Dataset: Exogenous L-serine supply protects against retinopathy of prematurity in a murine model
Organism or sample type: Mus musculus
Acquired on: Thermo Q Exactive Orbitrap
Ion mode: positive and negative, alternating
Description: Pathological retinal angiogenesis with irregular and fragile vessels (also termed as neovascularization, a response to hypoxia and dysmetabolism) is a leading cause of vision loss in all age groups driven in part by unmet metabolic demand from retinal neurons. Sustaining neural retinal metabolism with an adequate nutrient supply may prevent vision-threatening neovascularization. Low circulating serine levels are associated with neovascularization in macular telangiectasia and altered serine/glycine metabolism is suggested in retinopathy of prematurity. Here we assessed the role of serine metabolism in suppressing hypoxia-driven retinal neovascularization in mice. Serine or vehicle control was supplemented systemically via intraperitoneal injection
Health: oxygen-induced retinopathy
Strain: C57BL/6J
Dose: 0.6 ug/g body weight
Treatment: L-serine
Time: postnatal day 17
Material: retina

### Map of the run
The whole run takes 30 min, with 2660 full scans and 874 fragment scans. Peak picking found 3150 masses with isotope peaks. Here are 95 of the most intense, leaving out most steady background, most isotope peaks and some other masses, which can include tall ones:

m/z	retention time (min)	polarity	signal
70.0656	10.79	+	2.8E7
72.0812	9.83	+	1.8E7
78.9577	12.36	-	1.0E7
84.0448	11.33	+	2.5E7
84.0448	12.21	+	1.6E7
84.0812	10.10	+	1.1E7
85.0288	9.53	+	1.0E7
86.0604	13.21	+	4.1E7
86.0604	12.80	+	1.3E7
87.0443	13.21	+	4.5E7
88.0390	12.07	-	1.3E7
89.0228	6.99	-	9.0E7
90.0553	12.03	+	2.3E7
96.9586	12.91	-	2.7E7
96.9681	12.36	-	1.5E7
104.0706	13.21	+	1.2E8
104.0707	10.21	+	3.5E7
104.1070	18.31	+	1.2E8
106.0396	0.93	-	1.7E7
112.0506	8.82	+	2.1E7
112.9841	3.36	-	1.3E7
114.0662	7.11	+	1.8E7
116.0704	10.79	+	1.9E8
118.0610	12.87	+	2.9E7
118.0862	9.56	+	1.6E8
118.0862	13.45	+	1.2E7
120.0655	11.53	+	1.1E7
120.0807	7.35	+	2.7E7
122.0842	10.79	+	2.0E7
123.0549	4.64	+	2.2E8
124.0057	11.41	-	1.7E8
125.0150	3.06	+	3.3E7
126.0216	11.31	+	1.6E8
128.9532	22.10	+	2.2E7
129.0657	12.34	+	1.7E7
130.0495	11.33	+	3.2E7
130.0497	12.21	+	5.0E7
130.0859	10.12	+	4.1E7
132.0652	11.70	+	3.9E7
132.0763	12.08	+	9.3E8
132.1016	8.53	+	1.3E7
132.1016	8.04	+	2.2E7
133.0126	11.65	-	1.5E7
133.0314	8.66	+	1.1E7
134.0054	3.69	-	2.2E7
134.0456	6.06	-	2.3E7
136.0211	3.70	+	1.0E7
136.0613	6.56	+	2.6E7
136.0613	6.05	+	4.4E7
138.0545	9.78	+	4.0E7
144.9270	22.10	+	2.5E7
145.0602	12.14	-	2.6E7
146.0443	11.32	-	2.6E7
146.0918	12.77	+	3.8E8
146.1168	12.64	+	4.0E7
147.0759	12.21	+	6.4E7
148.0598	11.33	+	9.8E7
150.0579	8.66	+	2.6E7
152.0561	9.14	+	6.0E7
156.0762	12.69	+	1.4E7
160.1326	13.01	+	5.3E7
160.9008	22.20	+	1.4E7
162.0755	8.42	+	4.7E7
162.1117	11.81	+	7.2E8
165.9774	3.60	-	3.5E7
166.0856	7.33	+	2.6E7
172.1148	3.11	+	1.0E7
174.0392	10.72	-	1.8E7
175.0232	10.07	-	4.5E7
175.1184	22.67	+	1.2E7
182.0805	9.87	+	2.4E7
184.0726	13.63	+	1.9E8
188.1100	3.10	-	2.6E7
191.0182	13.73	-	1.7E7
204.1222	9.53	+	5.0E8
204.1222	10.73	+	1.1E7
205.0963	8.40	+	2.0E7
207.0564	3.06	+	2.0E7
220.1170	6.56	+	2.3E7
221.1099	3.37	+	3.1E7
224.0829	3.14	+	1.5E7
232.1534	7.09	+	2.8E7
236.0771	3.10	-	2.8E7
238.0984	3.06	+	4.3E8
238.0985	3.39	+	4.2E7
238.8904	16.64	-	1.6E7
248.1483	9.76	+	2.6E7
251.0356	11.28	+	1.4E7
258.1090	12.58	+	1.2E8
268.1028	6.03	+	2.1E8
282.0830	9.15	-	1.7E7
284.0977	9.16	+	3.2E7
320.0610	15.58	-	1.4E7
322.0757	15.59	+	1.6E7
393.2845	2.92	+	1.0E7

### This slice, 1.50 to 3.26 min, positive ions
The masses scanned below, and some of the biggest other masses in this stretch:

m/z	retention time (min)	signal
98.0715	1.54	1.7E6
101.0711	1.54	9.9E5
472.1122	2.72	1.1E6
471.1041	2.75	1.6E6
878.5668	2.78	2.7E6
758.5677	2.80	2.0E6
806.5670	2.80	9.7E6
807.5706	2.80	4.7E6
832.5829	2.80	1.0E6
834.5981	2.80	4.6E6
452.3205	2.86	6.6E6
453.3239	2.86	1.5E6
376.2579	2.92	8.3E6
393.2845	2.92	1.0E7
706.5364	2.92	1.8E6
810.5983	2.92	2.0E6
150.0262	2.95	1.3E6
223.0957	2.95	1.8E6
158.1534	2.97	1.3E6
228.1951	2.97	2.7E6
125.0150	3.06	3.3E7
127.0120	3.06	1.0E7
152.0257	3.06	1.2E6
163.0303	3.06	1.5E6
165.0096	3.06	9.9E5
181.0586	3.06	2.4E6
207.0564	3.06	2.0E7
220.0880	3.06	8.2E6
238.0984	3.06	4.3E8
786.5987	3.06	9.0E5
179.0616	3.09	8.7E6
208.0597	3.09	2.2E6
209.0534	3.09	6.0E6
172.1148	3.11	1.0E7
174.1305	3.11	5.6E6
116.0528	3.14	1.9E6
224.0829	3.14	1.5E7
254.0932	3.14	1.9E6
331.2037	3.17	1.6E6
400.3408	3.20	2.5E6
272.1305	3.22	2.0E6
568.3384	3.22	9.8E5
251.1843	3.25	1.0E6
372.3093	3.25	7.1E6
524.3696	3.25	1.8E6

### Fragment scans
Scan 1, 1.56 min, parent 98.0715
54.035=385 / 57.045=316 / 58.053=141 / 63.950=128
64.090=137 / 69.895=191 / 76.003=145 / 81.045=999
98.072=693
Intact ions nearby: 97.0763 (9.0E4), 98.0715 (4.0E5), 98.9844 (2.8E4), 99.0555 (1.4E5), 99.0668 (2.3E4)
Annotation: Mass differences fit NH3 to 81.045.

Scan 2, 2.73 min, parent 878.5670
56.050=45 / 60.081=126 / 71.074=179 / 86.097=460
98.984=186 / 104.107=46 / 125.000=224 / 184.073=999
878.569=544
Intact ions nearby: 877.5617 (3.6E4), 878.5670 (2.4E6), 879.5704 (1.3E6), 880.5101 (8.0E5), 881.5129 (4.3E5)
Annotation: PC 44:12, C52H80NO8P, [M+H]+; phosphatidylcholine by its class-specific fragments.
Peaks: 56.050 C3H6N+; 60.081 C3H10N+; 86.097 C5H12N+; 98.984 H4O4P+; 104.107 C5H14NO+; 125.000 C2H6O4P+; 184.073 C5H15NO4P+; 878.569 C52H81NO8P+ (precursor)

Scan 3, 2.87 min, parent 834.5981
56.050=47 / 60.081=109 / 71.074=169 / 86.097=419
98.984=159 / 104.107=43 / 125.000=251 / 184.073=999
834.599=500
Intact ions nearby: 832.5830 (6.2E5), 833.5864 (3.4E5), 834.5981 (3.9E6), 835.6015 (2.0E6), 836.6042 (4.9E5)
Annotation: Lipid: PC 40:6 (C48H84NO8P, [M+H]+).
Peaks: 56.050 C3H6N+; 60.081 C3H10N+; 86.097 C5H12N+; 98.984 H4O4P+; 104.107 C5H14NO+; 125.000 C2H6O4P+; 184.073 C5H15NO4P+; 834.599 C48H85NO8P+ (precursor)

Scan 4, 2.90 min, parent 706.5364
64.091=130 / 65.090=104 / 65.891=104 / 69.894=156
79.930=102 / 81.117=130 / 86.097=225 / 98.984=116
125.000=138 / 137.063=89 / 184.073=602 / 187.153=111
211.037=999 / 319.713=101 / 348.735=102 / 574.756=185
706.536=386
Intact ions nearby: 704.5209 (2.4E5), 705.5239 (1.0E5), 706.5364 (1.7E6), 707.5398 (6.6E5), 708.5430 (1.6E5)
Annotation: Fragments are those of a phosphatidylcholine. Mass fits PC 30:0, C38H76NO8P, as [M+H]+. Only the total of carbons and double bonds is known.
Peaks: 86.097 C5H12N+; 98.984 H4O4P+; 125.000 C2H6O4P+; 184.073 C5H15NO4P+; 211.037 C6H12O6P+; 706.536 C38H77NO8P+ (precursor)

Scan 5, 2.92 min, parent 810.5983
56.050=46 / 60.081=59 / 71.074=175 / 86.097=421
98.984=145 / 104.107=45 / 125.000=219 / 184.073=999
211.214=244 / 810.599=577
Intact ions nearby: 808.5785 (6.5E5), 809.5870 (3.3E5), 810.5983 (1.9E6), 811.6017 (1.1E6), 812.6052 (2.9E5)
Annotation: Lipid: PC 38:4 (C46H84NO8P, [M+H]+). Sum composition; the individual chains are not resolved.
Peaks: 56.050 C3H6N+; 60.081 C3H10N+; 86.097 C5H12N+; 98.984 H4O4P+; 104.107 C5H14NO+; 125.000 C2H6O4P+; 184.073 C5H15NO4P+; 810.599 C46H85NO8P+ (precursor)

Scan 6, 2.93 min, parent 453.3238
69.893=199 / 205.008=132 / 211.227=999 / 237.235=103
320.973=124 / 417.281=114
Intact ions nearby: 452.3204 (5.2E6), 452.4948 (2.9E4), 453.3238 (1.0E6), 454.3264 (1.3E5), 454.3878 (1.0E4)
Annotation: Ion formula C22H46NO8+; adduct and structure open. The selected precursor is its M+1 isotope peak.

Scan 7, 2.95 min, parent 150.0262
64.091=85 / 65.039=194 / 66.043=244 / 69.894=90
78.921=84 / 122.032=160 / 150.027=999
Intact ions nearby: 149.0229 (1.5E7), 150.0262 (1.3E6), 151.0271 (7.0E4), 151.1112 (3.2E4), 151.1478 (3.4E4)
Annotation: Ion formula C8H5O3+; adduct and structure open. The selected precursor is its M+1 isotope peak.

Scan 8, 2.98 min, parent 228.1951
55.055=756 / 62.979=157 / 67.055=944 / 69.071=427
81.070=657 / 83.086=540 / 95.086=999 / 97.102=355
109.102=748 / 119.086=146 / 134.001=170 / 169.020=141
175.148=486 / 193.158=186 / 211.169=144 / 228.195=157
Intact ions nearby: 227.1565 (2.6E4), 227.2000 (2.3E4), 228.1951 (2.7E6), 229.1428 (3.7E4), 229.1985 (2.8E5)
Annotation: Ion formula C13H26NO2+; adduct and structure open.
Peaks: 55.055 C4H7+; 67.055 C5H7+; 69.071 C5H9+; 81.070 C6H9+; 83.086 C6H11+; 95.086 C7H11+; 97.102 C7H13+; 109.102 C8H13+; 119.086 C9H11+; 175.148 C13H19+; 193.158 C13H21O+; 211.169 C13H23O2+; 228.195 C13H26NO2+ (precursor)

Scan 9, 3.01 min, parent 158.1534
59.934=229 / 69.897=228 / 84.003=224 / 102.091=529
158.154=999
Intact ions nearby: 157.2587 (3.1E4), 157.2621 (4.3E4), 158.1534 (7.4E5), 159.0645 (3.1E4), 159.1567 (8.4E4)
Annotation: Ion formula C9H20NO+; adduct and structure open.

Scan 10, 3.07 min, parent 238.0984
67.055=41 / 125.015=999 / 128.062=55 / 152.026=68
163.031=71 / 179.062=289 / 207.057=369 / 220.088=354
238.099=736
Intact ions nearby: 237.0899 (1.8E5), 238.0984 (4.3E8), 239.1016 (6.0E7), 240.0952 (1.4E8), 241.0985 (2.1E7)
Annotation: Ketamine, C13H16ClNO, [M+H]+, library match (level 2). SMILES CNC1(c2ccccc2Cl)CCCCC1=O Stereochemistry is not determined. Belongs to Benzene and substituted derivatives.
Peaks: 67.055 C5H7+; 125.015 C7H6Cl+ chlorobenzyl; 152.026 C8H7ClN+; 163.031 C10H8Cl+; 179.062 C11H12Cl+; 207.057 C12H12ClO+; 220.088 C13H15ClN+; 238.099 C13H17ClNO+ (precursor)

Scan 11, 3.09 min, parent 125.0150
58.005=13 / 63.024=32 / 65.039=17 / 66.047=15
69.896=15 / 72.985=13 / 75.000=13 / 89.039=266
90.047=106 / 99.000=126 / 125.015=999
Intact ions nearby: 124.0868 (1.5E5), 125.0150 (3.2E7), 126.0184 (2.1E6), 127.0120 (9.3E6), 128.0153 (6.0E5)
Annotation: Elutes with scan 10, which has this ion among its fragments, so it may be a piece formed before the scan. From this scan alone: Ion formula C7H6Cl+; adduct and structure open.
Peaks: 63.024 C5H3+; 65.039 C5H5+; 72.985 C3H2Cl+; 75.000 C3H4Cl+; 89.039 C7H5+; 90.047 C7H6+•; 99.000 C5H4Cl+; 125.015 C7H6Cl+ (precursor)

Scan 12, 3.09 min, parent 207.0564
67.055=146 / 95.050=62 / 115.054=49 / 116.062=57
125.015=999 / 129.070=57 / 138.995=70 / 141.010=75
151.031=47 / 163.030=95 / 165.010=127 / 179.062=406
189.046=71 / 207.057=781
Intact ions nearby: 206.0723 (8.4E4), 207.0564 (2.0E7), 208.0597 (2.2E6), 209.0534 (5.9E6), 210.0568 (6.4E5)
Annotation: Comes out with scan 10, which has this ion among its fragments, so it may be a piece broken off in the ion source. Without that clue: Ion formula C12H12ClO+; adduct and structure open. Possibly formed in the source.
Peaks: 67.055 C5H7+; 95.050 C6H7O+; 115.054 C9H7+; 125.015 C7H6Cl+; 129.070 C10H9+; 138.995 C7H4ClO+; 141.010 C7H6ClO+; 151.031 C9H8Cl+; 163.030 C10H8Cl+; 165.010 C9H6ClO+; 179.062 C11H12Cl+; 189.046 C12H10Cl+; 207.057 C12H12ClO+ (precursor)

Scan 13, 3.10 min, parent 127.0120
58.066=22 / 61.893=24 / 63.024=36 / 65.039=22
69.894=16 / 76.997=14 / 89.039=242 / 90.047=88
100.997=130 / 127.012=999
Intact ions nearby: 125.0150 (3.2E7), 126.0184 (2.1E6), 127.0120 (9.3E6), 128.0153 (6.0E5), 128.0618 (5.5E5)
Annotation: Unknown.

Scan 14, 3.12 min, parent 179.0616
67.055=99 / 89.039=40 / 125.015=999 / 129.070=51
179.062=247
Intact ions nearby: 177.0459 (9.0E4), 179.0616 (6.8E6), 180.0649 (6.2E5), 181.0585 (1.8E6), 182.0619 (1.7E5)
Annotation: Elutes with scan 10, which has this ion among its fragments, so it may be a piece formed before the scan. Without that clue: Ion formula C11H12Cl+; adduct and structure open. Likely class: Benzene and substituted derivatives.
Peaks: 67.055 C5H7+; 89.039 C7H5+; 125.015 C7H6Cl+; 129.070 C10H9+; 179.062 C11H12Cl+ (precursor)

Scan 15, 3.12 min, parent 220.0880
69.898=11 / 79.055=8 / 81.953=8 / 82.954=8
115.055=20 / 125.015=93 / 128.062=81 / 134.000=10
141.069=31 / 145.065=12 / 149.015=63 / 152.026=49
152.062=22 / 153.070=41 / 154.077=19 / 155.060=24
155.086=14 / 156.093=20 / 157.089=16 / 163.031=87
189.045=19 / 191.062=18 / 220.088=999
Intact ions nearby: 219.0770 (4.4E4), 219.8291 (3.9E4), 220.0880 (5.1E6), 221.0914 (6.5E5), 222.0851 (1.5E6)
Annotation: Appears at about the same time as scan 10, and the two masses fit one molecule, C13H16ClNO, as [M+H]+ there and [M+H-H2O]+ here. The ion is then C13H15ClN+.
Peaks: 79.055 C6H7+; 115.055 C9H7+; 125.015 C7H6Cl+; 128.062 C10H8+•; 141.069 C11H9+; 149.015 C9H6Cl+; 152.026 C8H7ClN+; 154.077 C12H10+•; 155.086 C12H11+; 156.093 C12H12+•; 157.089 C11H11N+•; 163.031 C10H8Cl+; 191.062 C12H12Cl+; 220.088 C13H15ClN+ (precursor)

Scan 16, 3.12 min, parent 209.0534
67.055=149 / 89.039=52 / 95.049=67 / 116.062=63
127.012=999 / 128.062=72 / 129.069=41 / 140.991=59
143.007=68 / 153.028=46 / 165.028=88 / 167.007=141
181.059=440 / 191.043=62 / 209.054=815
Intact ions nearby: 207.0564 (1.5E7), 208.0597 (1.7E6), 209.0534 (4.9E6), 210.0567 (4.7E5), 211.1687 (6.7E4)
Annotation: Ion formula C12H12ClO+; adduct and structure open. The selected precursor is its M+2 isotope peak.

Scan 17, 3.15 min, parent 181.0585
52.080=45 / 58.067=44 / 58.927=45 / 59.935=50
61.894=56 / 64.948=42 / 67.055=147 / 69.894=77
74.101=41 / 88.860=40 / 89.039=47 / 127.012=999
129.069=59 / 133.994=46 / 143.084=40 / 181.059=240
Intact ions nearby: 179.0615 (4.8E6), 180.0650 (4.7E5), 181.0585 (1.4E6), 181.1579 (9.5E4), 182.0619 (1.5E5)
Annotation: Ion formula C11H12Cl+; adduct and structure open. The selected precursor is its M+2 isotope peak.

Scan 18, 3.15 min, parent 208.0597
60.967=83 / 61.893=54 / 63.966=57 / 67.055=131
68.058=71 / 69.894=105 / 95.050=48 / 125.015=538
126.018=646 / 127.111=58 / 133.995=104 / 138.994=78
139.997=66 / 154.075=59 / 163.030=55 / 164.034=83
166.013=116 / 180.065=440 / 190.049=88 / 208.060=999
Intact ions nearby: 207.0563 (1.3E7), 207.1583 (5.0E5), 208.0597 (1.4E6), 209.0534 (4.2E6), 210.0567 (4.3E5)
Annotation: Ion formula C12H12ClO+; adduct and structure open. The selected precursor is its M+1 isotope peak.

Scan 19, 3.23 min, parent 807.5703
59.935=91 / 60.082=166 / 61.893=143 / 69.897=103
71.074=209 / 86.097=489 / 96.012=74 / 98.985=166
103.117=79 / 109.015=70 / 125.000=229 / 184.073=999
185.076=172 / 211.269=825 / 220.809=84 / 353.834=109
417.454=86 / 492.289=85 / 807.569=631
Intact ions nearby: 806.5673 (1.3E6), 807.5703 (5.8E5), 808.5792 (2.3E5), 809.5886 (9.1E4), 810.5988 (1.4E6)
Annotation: Probably PC 38:6, C46H80NO8P, as [M+H]+. The selected precursor is its M+1 isotope peak.

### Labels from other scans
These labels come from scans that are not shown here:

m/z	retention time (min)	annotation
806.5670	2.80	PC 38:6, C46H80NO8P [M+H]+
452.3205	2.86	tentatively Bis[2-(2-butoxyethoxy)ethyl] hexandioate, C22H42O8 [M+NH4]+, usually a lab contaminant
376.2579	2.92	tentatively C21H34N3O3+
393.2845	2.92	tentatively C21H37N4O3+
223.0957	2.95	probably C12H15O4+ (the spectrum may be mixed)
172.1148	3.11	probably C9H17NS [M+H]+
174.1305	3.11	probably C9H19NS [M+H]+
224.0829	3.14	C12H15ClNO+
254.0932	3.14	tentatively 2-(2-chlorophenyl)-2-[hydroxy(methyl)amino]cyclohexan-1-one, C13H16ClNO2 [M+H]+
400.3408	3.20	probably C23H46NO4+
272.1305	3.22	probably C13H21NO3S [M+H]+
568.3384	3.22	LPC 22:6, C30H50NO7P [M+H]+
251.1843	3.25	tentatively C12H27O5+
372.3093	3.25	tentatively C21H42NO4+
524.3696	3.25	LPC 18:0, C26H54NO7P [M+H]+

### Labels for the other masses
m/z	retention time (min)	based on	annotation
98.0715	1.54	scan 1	unknown
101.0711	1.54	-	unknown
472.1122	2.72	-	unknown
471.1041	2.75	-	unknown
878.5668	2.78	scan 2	PC 44:12, C52H80NO8P [M+H]+
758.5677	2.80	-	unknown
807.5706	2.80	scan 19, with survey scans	probably an isotope peak of 806.5670
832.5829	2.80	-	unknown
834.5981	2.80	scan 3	PC 40:6, C48H84NO8P [M+H]+
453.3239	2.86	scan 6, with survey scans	probably an isotope peak of 452.3205
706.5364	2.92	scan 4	PC 30:0, C38H76NO8P [M+H]+
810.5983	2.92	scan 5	PC 38:4, C46H84NO8P [M+H]+
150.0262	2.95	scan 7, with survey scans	probably an isotope peak of 149.0229
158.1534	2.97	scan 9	probably C9H20NO+
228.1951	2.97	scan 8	C13H26NO2+
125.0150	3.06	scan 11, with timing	C7H6Cl+, probably an in-source fragment of the molecule that gives 238.0984 (putatively Ketamine)
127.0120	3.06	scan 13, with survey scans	probably an isotope peak of 125.0150
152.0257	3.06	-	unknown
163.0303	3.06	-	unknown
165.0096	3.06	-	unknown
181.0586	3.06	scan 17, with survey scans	probably an isotope peak of 179.0616
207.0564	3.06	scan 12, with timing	C12H12ClO+, probably an in-source fragment of the molecule that gives 238.0984 (putatively Ketamine)
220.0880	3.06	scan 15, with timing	probably [M+H-H2O]+ of the molecule that gives 238.0984 (putatively Ketamine)
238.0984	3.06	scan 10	putatively Ketamine, C13H16ClNO [M+H]+
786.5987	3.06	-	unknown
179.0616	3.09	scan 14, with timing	C11H12Cl+, probably an in-source fragment of the molecule that gives 238.0984 (putatively Ketamine)
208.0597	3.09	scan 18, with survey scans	probably an isotope peak of 207.0564
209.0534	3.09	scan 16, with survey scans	probably an isotope peak of 207.0564
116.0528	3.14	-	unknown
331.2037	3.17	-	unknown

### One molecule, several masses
- At 3.06 min, 5 masses probably come from one molecule, putatively Ketamine (C13H16ClNO): 238.0984 [M+H]+, 220.0880 [M+H-H2O]+, 125.0150 fragment, 179.0616 fragment and 207.0564 fragment.